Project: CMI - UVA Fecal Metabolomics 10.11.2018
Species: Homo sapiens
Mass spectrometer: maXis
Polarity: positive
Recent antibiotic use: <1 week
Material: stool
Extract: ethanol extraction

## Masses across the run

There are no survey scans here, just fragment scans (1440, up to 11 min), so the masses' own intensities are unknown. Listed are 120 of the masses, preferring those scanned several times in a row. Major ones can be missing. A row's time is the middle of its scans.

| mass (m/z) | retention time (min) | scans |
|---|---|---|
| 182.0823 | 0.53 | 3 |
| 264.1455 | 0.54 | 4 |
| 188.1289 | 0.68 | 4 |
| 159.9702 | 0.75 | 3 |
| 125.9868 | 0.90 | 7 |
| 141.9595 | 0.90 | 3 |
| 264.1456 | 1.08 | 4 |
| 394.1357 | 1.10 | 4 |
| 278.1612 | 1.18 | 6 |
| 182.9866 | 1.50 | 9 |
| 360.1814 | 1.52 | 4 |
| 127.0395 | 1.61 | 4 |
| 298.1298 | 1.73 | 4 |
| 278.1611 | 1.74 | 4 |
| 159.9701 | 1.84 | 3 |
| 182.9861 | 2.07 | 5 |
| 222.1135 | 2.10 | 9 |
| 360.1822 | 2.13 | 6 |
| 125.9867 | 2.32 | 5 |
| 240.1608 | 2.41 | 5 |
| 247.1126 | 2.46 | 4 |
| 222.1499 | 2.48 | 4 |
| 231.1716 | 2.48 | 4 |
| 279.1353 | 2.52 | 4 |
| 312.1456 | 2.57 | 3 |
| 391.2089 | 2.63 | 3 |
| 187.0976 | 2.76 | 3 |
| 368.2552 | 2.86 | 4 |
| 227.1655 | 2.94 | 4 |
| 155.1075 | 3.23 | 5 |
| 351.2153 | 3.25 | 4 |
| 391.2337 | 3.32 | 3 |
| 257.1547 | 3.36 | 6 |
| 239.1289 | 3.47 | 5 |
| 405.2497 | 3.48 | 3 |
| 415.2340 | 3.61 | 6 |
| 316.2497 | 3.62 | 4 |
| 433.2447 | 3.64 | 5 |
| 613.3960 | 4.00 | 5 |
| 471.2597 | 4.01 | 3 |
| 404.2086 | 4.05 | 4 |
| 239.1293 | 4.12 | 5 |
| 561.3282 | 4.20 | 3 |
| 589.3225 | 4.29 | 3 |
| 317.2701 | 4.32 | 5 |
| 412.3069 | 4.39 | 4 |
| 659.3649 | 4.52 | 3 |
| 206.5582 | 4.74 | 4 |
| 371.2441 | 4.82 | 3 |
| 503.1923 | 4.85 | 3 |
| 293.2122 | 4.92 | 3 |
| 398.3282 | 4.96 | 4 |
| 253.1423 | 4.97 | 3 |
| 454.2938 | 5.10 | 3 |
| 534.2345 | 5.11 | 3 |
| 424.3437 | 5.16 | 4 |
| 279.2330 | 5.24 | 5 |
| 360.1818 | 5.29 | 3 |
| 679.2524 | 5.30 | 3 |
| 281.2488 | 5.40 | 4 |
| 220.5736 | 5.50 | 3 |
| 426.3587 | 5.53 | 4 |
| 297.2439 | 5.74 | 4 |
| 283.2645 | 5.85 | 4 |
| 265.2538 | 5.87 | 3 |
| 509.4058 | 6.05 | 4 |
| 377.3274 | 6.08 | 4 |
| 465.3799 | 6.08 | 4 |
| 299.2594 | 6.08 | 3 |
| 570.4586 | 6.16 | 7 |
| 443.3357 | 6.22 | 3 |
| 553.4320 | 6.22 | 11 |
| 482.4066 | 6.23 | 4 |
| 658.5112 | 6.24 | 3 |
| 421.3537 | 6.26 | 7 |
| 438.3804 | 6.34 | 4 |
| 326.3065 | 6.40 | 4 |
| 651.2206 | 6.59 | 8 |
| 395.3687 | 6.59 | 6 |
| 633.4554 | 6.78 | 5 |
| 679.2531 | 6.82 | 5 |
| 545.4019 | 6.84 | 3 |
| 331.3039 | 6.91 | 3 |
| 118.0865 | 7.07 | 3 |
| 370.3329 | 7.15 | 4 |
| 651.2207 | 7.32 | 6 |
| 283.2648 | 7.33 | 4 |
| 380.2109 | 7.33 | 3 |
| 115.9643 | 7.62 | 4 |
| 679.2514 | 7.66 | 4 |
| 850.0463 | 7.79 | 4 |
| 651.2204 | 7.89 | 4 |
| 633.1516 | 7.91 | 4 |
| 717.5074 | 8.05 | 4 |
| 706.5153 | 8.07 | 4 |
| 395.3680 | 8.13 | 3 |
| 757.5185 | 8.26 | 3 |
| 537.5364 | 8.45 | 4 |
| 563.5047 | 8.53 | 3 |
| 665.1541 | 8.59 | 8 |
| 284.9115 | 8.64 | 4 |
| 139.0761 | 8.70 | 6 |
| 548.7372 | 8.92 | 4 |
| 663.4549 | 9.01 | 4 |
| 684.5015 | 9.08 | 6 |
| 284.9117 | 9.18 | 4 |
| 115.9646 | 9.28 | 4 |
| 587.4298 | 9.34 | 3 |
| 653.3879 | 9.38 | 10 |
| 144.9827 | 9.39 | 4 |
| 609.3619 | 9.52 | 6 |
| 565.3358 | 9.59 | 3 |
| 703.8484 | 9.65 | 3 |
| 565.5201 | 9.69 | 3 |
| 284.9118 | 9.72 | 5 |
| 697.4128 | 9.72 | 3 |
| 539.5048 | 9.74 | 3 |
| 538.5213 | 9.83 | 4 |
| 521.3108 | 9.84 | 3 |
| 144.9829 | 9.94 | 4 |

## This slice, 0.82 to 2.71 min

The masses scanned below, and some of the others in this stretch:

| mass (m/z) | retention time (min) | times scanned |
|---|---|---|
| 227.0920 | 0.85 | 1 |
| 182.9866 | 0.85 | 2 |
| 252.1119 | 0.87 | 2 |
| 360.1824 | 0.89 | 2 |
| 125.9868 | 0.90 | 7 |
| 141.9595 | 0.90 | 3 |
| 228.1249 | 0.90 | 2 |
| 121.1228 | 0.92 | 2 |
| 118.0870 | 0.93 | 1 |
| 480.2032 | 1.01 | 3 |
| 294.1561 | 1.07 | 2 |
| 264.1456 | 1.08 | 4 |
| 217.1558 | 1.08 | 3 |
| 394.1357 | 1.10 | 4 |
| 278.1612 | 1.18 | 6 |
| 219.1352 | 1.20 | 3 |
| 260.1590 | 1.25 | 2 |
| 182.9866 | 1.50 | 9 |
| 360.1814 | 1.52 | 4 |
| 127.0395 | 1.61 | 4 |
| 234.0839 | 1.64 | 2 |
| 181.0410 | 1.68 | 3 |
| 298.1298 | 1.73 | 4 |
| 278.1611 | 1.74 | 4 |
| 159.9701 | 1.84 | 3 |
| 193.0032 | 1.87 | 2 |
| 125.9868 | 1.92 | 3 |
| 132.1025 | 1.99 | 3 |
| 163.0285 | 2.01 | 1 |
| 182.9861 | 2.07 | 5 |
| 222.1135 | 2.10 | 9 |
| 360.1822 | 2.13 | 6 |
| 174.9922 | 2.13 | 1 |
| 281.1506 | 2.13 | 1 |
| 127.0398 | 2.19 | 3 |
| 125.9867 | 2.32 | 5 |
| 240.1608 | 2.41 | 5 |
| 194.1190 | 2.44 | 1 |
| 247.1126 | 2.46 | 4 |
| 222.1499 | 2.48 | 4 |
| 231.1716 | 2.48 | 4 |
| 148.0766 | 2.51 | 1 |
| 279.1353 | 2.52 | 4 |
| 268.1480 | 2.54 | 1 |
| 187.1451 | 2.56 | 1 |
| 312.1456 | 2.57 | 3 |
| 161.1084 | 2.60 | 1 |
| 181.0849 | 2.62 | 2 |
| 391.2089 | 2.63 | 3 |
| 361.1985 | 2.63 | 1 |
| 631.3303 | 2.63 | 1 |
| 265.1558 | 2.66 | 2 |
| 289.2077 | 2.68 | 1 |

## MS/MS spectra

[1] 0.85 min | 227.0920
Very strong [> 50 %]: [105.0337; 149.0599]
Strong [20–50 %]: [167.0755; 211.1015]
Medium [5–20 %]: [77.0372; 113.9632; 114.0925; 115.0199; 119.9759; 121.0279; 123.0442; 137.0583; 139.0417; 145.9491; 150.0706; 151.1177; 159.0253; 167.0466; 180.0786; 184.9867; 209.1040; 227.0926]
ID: Ion formula probably C11H15O5+.

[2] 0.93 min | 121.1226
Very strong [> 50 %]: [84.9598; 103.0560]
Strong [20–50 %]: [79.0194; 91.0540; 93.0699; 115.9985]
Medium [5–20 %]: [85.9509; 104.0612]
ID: Ion formula probably C6H17O2+. This ion alone may not settle the call.

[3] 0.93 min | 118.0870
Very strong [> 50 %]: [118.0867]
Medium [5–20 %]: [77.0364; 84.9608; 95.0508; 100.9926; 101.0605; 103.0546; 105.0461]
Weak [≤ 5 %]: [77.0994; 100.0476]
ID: Ion formula probably C5H12NO2+.

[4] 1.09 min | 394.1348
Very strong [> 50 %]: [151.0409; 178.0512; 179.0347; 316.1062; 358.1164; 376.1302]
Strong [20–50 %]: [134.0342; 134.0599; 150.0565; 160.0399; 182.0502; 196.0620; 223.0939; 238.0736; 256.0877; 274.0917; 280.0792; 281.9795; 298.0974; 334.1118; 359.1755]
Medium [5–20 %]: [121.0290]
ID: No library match. No formula scored well.

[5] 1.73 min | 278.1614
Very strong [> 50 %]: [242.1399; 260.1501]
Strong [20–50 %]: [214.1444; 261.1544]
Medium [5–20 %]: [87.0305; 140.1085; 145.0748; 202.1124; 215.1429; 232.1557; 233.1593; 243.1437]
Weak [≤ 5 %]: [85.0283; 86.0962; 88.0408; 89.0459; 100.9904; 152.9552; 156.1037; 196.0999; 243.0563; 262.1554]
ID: C12H24NO6+; most likely C12H23NO6 as [M+H]+. No structure assigned. (p = 0.96).
Peaks:
- 85.0283: C4H5O2+
- 140.1085: C8H14NO+
- 214.1444: C11H20NO3+ loss of CH2O2 + H2O
- 232.1557: C11H22NO4+ loss of CH2O2
- 242.1399: C12H20NO4+ loss of 2 H2O
- 260.1501: C12H22NO5+ loss of H2O

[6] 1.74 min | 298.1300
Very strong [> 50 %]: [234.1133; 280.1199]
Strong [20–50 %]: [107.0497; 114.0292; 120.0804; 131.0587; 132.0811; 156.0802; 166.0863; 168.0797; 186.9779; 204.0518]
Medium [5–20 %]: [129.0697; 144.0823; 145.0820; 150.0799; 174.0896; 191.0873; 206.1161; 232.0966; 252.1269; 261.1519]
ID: Ion formula C14H20NO6+; adduct and structure open. (p = 0.90).
Peaks:
- 107.0497: C7H7O+
- 120.0804: C8H10N+
- 129.0697: C10H9+
- 132.0811: C9H10N+
- 144.0823: C10H10N+
- 166.0863: C9H12NO2+
- 168.0797: C9H12O3+•
- 204.0518: C7H10NO6+ loss of C7H10
- 234.1133: C13H16NO3+ loss of CH2O2 + H2O
- 280.1199: C14H18NO5+ loss of H2O

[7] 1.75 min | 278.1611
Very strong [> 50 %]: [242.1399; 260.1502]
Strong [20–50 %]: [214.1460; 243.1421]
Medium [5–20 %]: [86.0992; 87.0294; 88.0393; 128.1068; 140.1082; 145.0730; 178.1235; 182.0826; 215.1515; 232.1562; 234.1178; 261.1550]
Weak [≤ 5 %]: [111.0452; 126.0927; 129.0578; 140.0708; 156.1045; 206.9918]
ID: C12H24NO6+; most likely C12H23NO6 as [M+H]+. No structure assigned. (p = 0.95).
Peaks:
- 88.0393: C3H6NO2+
- 111.0452: C6H7O2+
- 126.0927: C7H12NO+
- 128.1068: C7H14NO+
- 140.0708: C7H10NO2+
- 140.1082: C8H14NO+
- 178.1235: C11H16NO+
- 182.0826: C9H12NO3+
- 232.1562: C11H22NO4+ loss of CH2O2
- 242.1399: C12H20NO4+ loss of 2 H2O
- 260.1502: C12H22NO5+ loss of H2O

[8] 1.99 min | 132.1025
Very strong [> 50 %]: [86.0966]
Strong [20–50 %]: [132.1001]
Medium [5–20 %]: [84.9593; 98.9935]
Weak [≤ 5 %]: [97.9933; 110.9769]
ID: C6H14NO2+; most likely C6H13NO2 as [M+H]+. No structure assigned. (p = 0.94). Likely class: Carboxylic acids and derivatives.
Peaks:
- 86.0966: C5H12N+ loss of CH2O2

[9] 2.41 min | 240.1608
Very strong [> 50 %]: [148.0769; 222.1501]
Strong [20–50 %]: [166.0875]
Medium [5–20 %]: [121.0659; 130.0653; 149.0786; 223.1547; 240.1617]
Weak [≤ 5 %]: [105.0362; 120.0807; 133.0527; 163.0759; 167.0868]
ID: Salbutamol, C13H21NO3, [M+H]+, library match (level 2). SMILES CC(C)(C)NCC(O)c1ccc(O)c(CO)c1.
Peaks:
- 121.0659: C8H9O+
- 130.0653: C9H8N+
- 166.0875: C9H12NO2+ loss of C4H10O
- 222.1501: C13H20NO2+ loss of H2O
- 240.1617: C13H22NO3+ (precursor)

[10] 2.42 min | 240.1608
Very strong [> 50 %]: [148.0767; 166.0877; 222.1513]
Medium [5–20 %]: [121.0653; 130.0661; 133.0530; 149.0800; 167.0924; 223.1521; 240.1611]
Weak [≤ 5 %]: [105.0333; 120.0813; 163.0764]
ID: Level 2: Salbutamol | C13H21NO3 | [M+H]+ | CC(C)(C)NCC(O)c1ccc(O)c(CO)c1.
Peaks:
- 121.0653: C8H9O+
- 130.0661: C9H8N+
- 166.0877: C9H12NO2+ loss of C4H10O
- 240.1611: C13H22NO3+ (precursor)

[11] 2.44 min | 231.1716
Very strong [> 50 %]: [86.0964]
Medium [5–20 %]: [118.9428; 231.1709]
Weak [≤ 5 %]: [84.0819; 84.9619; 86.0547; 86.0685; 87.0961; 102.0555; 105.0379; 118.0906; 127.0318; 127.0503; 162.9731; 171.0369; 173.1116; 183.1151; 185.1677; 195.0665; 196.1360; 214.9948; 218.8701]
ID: C11H23N2O3+; most likely C11H22N2O3 as [M+H]+. No structure assigned. (p = 0.93). Likely class: Carboxylic acids and derivatives.
Peaks:
- 86.0964: C5H12N+
- 127.0503: C5H7N2O2+
- 231.1709: C11H23N2O3+ (precursor)

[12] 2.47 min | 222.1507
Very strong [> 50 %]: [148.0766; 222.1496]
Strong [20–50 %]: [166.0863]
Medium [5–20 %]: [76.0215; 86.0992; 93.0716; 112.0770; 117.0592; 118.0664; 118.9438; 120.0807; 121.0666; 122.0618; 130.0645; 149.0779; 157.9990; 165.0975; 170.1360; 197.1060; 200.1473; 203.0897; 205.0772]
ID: Appears at about the same time as scan 9, and the two masses fit one molecule, C13H21NO3, as [M+H]+ there and [M+H-H2O]+ here. That would make the ion C13H20NO2+.
Peaks:
- 112.0770: C6H10NO+
- 118.0664: C8H8N+
- 120.0807: C8H10N+
- 148.0766: C9H10NO+ loss of C4H10O
- 166.0863: C9H12NO2+ loss of C4H8
- 222.1496: C13H20NO2+ (precursor)

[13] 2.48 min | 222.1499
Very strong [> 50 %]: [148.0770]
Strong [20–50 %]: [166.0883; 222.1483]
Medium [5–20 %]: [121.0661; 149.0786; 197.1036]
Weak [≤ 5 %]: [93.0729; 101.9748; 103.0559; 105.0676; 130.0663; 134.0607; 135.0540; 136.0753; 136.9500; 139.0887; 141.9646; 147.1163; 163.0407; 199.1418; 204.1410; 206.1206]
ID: Appears at about the same time as scan 9, and the two masses fit one molecule, C13H21NO3, as [M+H]+ there and [M+H-H2O]+ here. So this ion is probably C13H20NO2+.
Peaks:
- 121.0661: C8H9O+
- 148.0770: C9H10NO+ loss of C4H10O
- 222.1483: C13H20NO2+ (precursor)

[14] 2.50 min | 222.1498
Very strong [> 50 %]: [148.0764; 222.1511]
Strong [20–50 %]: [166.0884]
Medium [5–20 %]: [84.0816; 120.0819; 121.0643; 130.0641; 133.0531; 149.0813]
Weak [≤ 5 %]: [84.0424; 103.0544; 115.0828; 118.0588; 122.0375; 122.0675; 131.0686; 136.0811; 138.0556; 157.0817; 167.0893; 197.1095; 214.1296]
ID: Appears at about the same time as scan 9, and the two masses fit one molecule, C13H21NO3, as [M+H]+ there and [M+H-H2O]+ here. So this ion is probably C13H20NO2+.
Peaks:
- 84.0816: C5H10N+
- 120.0819: C8H10N+
- 138.0556: C7H8NO2+ loss of C6H12
- 148.0764: C9H10NO+ loss of C4H10O
- 222.1511: C13H20NO2+ (precursor)

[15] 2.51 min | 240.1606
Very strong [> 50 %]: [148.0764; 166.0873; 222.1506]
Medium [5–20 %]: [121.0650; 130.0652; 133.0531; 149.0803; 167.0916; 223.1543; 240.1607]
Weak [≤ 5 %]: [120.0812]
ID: [M+H]+ of Salbutamol (C13H21NO3); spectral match. CC(C)(C)NCC(O)c1ccc(O)c(CO)c1.
Peaks:
- 121.0650: C8H9O+
- 130.0652: C9H8N+
- 166.0873: C9H12NO2+ loss of C4H10O
- 222.1506: C13H20NO2+ loss of H2O
- 240.1607: C13H22NO3+ (precursor)

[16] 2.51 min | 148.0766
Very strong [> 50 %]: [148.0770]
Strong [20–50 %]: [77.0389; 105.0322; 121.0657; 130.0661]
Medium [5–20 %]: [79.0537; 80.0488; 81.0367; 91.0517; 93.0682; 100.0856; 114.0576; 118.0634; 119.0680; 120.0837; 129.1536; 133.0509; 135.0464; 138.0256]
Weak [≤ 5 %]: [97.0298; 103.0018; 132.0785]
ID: C9H10NO+; most likely C9H9NO as [M+H]+. No structure assigned.

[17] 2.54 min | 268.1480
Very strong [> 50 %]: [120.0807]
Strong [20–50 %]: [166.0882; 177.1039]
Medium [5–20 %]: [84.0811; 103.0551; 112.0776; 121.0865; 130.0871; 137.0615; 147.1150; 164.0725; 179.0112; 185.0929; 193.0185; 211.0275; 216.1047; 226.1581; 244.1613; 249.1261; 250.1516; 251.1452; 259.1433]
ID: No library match. No formula scored well. Small ions: 120.0807 C8H10N+, 103.0551 C8H7+, 84.0811 C5H10N+. Possible markers: 120.0807 (phenylalanine immonium).

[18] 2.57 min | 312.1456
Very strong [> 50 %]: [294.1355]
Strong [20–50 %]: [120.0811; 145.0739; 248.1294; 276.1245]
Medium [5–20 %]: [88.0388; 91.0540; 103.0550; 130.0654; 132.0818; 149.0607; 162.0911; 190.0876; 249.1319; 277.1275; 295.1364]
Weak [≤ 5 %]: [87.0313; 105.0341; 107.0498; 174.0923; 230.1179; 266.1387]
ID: C15H22NO6+; most likely C15H21NO6 as [M+H]+. No structure assigned. (p = 0.99).
Peaks:
- 88.0388: C3H6NO2+
- 91.0540: C7H7+
- 103.0550: C8H7+
- 105.0341: C7H5O+
- 107.0498: C7H7O+
- 120.0811: C8H10N+
- 130.0654: C9H8N+
- 132.0818: C9H10N+
- 149.0607: C9H9O2+
- 162.0911: C10H12NO+
- 174.0923: C11H12NO+
- 190.0876: C11H12NO2+
- 230.1179: C14H16NO2+
- 248.1294: C14H18NO3+ loss of CH2O2 + H2O
- 266.1387: C14H20NO4+ loss of CH2O2
- 276.1245: C15H18NO4+ loss of 2 H2O
- 294.1355: C15H20NO5+ loss of H2O
Possible structures for C15H21NO6 [M+H]+ (probability):
- 0.13 CC1OC(O)(CNC(Cc2ccccc2)C(=O)O)C(O)C1O (in silico)
- 0.87 something else

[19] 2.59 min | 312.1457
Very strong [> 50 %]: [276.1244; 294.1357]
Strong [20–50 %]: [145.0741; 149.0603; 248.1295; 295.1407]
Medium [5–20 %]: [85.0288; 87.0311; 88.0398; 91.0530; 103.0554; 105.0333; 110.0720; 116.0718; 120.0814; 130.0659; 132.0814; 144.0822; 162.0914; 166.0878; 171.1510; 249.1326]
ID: C15H22NO6+; most likely C15H21NO6 as [M+H]+. No structure assigned. (p = 0.96).
Peaks:
- 85.0288: C4H5O2+
- 88.0398: C3H6NO2+
- 103.0554: C8H7+
- 105.0333: C7H5O+
- 116.0718: C5H10NO2+
- 120.0814: C8H10N+
- 130.0659: C9H8N+
- 132.0814: C9H10N+
- 144.0822: C10H10N+
- 149.0603: C9H9O2+
- 162.0914: C10H12NO+
- 166.0878: C9H12NO2+
- 248.1295: C14H18NO3+ loss of CH2O2 + H2O
- 276.1244: C15H18NO4+ loss of 2 H2O
- 294.1357: C15H20NO5+ loss of H2O

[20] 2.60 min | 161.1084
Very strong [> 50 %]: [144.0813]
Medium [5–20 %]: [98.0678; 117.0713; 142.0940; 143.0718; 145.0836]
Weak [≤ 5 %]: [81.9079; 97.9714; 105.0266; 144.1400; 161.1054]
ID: Ion formula probably C10H13N2+. May be an in-source fragment. (p = 0.75).
Peaks:
- 117.0713: C9H9+ loss of CH4N2
- 144.0813: C10H10N+ loss of NH3

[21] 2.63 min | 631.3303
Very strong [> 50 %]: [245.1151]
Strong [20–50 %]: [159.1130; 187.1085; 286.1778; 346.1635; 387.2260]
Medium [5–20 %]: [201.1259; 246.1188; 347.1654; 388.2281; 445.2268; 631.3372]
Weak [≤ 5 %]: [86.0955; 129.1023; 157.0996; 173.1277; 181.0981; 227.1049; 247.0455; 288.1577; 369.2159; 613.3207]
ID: C27H47N6O11+; most likely C27H46N6O11 as [M+H]+. No structure assigned. (p = 0.84).
Peaks:
- 159.1130: C7H15N2O2+
- 187.1085: C8H15N2O3+
- 286.1778: C13H24N3O4+
- 346.1635: C14H24N3O7+
- 445.2268: C14H33N6O10+
- 613.3207: C27H45N6O10+ loss of H2O
- 631.3372: C27H47N6O11+ (precursor)

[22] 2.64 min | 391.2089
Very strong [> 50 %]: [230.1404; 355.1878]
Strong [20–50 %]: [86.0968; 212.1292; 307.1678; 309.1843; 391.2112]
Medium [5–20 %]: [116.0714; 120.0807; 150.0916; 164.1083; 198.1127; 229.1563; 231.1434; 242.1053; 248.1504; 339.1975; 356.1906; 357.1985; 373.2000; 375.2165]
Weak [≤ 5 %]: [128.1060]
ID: C17H31N2O8+; most likely C17H30N2O8 as [M+H]+. No structure assigned. (p = 0.90). Likely class: Carboxylic acids and derivatives.
Peaks:
- 86.0968: C5H12N+
- 116.0714: C5H10NO2+
- 120.0807: C8H10N+
- 150.0916: C9H12NO+
- 164.1083: C10H14NO+
- 198.1127: C10H16NO3+
- 212.1292: C11H18NO3+
- 229.1563: C11H21N2O3+
- 230.1404: C11H20NO4+
- 248.1504: C11H22NO5+
- 307.1678: C16H23N2O4+
- 355.1878: C17H27N2O6+ loss of 2 H2O
- 373.2000: C17H29N2O7+ loss of H2O
- 391.2112: C17H31N2O8+ (precursor)
Possible structures for C17H30N2O8 [M+H]+ (probability):
- 0.17 CC(C)CC(NCC(=O)C(O)C(O)C(O)CO)C(=O)N1CCCC1C(=O)O (in silico)
- 0.03 CCC(C)C(NCC(=O)C(O)C(O)C(O)CO)C(=O)N1CCCC1C(=O)O (in silico)
- 0.80 something else

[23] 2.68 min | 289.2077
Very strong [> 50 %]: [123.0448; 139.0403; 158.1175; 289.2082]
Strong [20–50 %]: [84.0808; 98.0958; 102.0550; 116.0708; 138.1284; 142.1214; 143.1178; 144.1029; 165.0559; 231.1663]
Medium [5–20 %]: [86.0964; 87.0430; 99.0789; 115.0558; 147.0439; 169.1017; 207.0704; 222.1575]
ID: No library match. No formula scored well. Small ions: 138.1284 C9H16N+, 86.0964 C5H12N+, 84.0808 C5H10N+. Possible markers: 86.0964 (leucine or isoleucine immonium), 84.0808 (lysine or pipecolate immonium).

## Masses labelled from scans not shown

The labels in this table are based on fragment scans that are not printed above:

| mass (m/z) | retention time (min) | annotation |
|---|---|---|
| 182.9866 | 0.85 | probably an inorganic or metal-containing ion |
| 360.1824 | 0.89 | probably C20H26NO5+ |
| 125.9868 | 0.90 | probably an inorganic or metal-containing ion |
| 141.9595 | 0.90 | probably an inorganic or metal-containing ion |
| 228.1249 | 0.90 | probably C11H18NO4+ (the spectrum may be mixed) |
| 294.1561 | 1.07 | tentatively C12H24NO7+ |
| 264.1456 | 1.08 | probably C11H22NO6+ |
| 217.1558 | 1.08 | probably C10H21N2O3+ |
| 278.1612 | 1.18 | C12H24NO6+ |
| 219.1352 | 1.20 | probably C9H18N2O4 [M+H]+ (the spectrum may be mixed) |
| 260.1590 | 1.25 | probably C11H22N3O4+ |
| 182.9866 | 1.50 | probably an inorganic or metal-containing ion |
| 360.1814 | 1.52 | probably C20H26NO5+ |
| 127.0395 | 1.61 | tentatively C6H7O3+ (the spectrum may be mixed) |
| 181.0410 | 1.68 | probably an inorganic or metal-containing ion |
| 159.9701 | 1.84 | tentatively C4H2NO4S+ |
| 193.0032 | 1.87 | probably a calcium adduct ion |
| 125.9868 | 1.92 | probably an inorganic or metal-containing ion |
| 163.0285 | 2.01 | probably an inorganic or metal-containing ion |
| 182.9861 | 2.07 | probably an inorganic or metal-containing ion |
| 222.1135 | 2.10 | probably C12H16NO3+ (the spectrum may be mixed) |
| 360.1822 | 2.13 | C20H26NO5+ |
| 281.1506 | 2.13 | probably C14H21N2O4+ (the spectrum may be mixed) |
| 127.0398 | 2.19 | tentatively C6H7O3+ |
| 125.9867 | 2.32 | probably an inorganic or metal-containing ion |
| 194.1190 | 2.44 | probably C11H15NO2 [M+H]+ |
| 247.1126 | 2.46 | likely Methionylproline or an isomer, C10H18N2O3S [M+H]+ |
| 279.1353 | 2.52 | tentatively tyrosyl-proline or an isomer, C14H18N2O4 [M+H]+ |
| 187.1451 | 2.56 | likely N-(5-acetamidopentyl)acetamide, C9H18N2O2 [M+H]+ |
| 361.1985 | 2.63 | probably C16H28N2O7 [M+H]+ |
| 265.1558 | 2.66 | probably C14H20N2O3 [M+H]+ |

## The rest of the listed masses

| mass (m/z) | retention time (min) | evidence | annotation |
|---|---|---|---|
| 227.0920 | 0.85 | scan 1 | tentatively C11H15O5+ |
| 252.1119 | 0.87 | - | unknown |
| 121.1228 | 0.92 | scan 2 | tentatively C6H17O2+ |
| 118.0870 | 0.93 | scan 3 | tentatively C5H12NO2+ |
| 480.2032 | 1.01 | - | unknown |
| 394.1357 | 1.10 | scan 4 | unknown |
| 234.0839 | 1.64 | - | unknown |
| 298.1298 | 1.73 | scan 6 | C14H20NO6+ |
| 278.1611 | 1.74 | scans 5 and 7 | probably C12H23NO6 [M+H]+ |
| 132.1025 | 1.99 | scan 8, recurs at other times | probably C6H13NO2 [M+H]+ (perhaps background, or a peak's tail) |
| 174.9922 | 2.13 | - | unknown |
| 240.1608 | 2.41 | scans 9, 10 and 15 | putatively Salbutamol, C13H21NO3 [M+H]+ |
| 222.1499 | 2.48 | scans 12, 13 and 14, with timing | probably [M+H-H2O]+ of the molecule that gives 240.1608 (putatively Salbutamol) |
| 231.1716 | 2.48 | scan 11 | probably C11H22N2O3 [M+H]+ |
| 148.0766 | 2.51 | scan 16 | probably C9H9NO [M+H]+ |
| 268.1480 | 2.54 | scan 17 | unknown |
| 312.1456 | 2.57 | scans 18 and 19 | probably C15H21NO6 [M+H]+ |
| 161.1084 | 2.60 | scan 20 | tentatively C10H13N2+ |
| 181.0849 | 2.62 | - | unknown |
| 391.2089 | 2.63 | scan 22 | probably C17H30N2O8 [M+H]+ |
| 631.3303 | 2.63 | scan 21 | probably C27H46N6O11 [M+H]+ |
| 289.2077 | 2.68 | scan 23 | unknown |

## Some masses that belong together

- At 2.41 min, 2 masses probably come from one molecule, putatively Salbutamol (C13H21NO3): 240.1608 [M+H]+ and 222.1499 [M+H-H2O]+.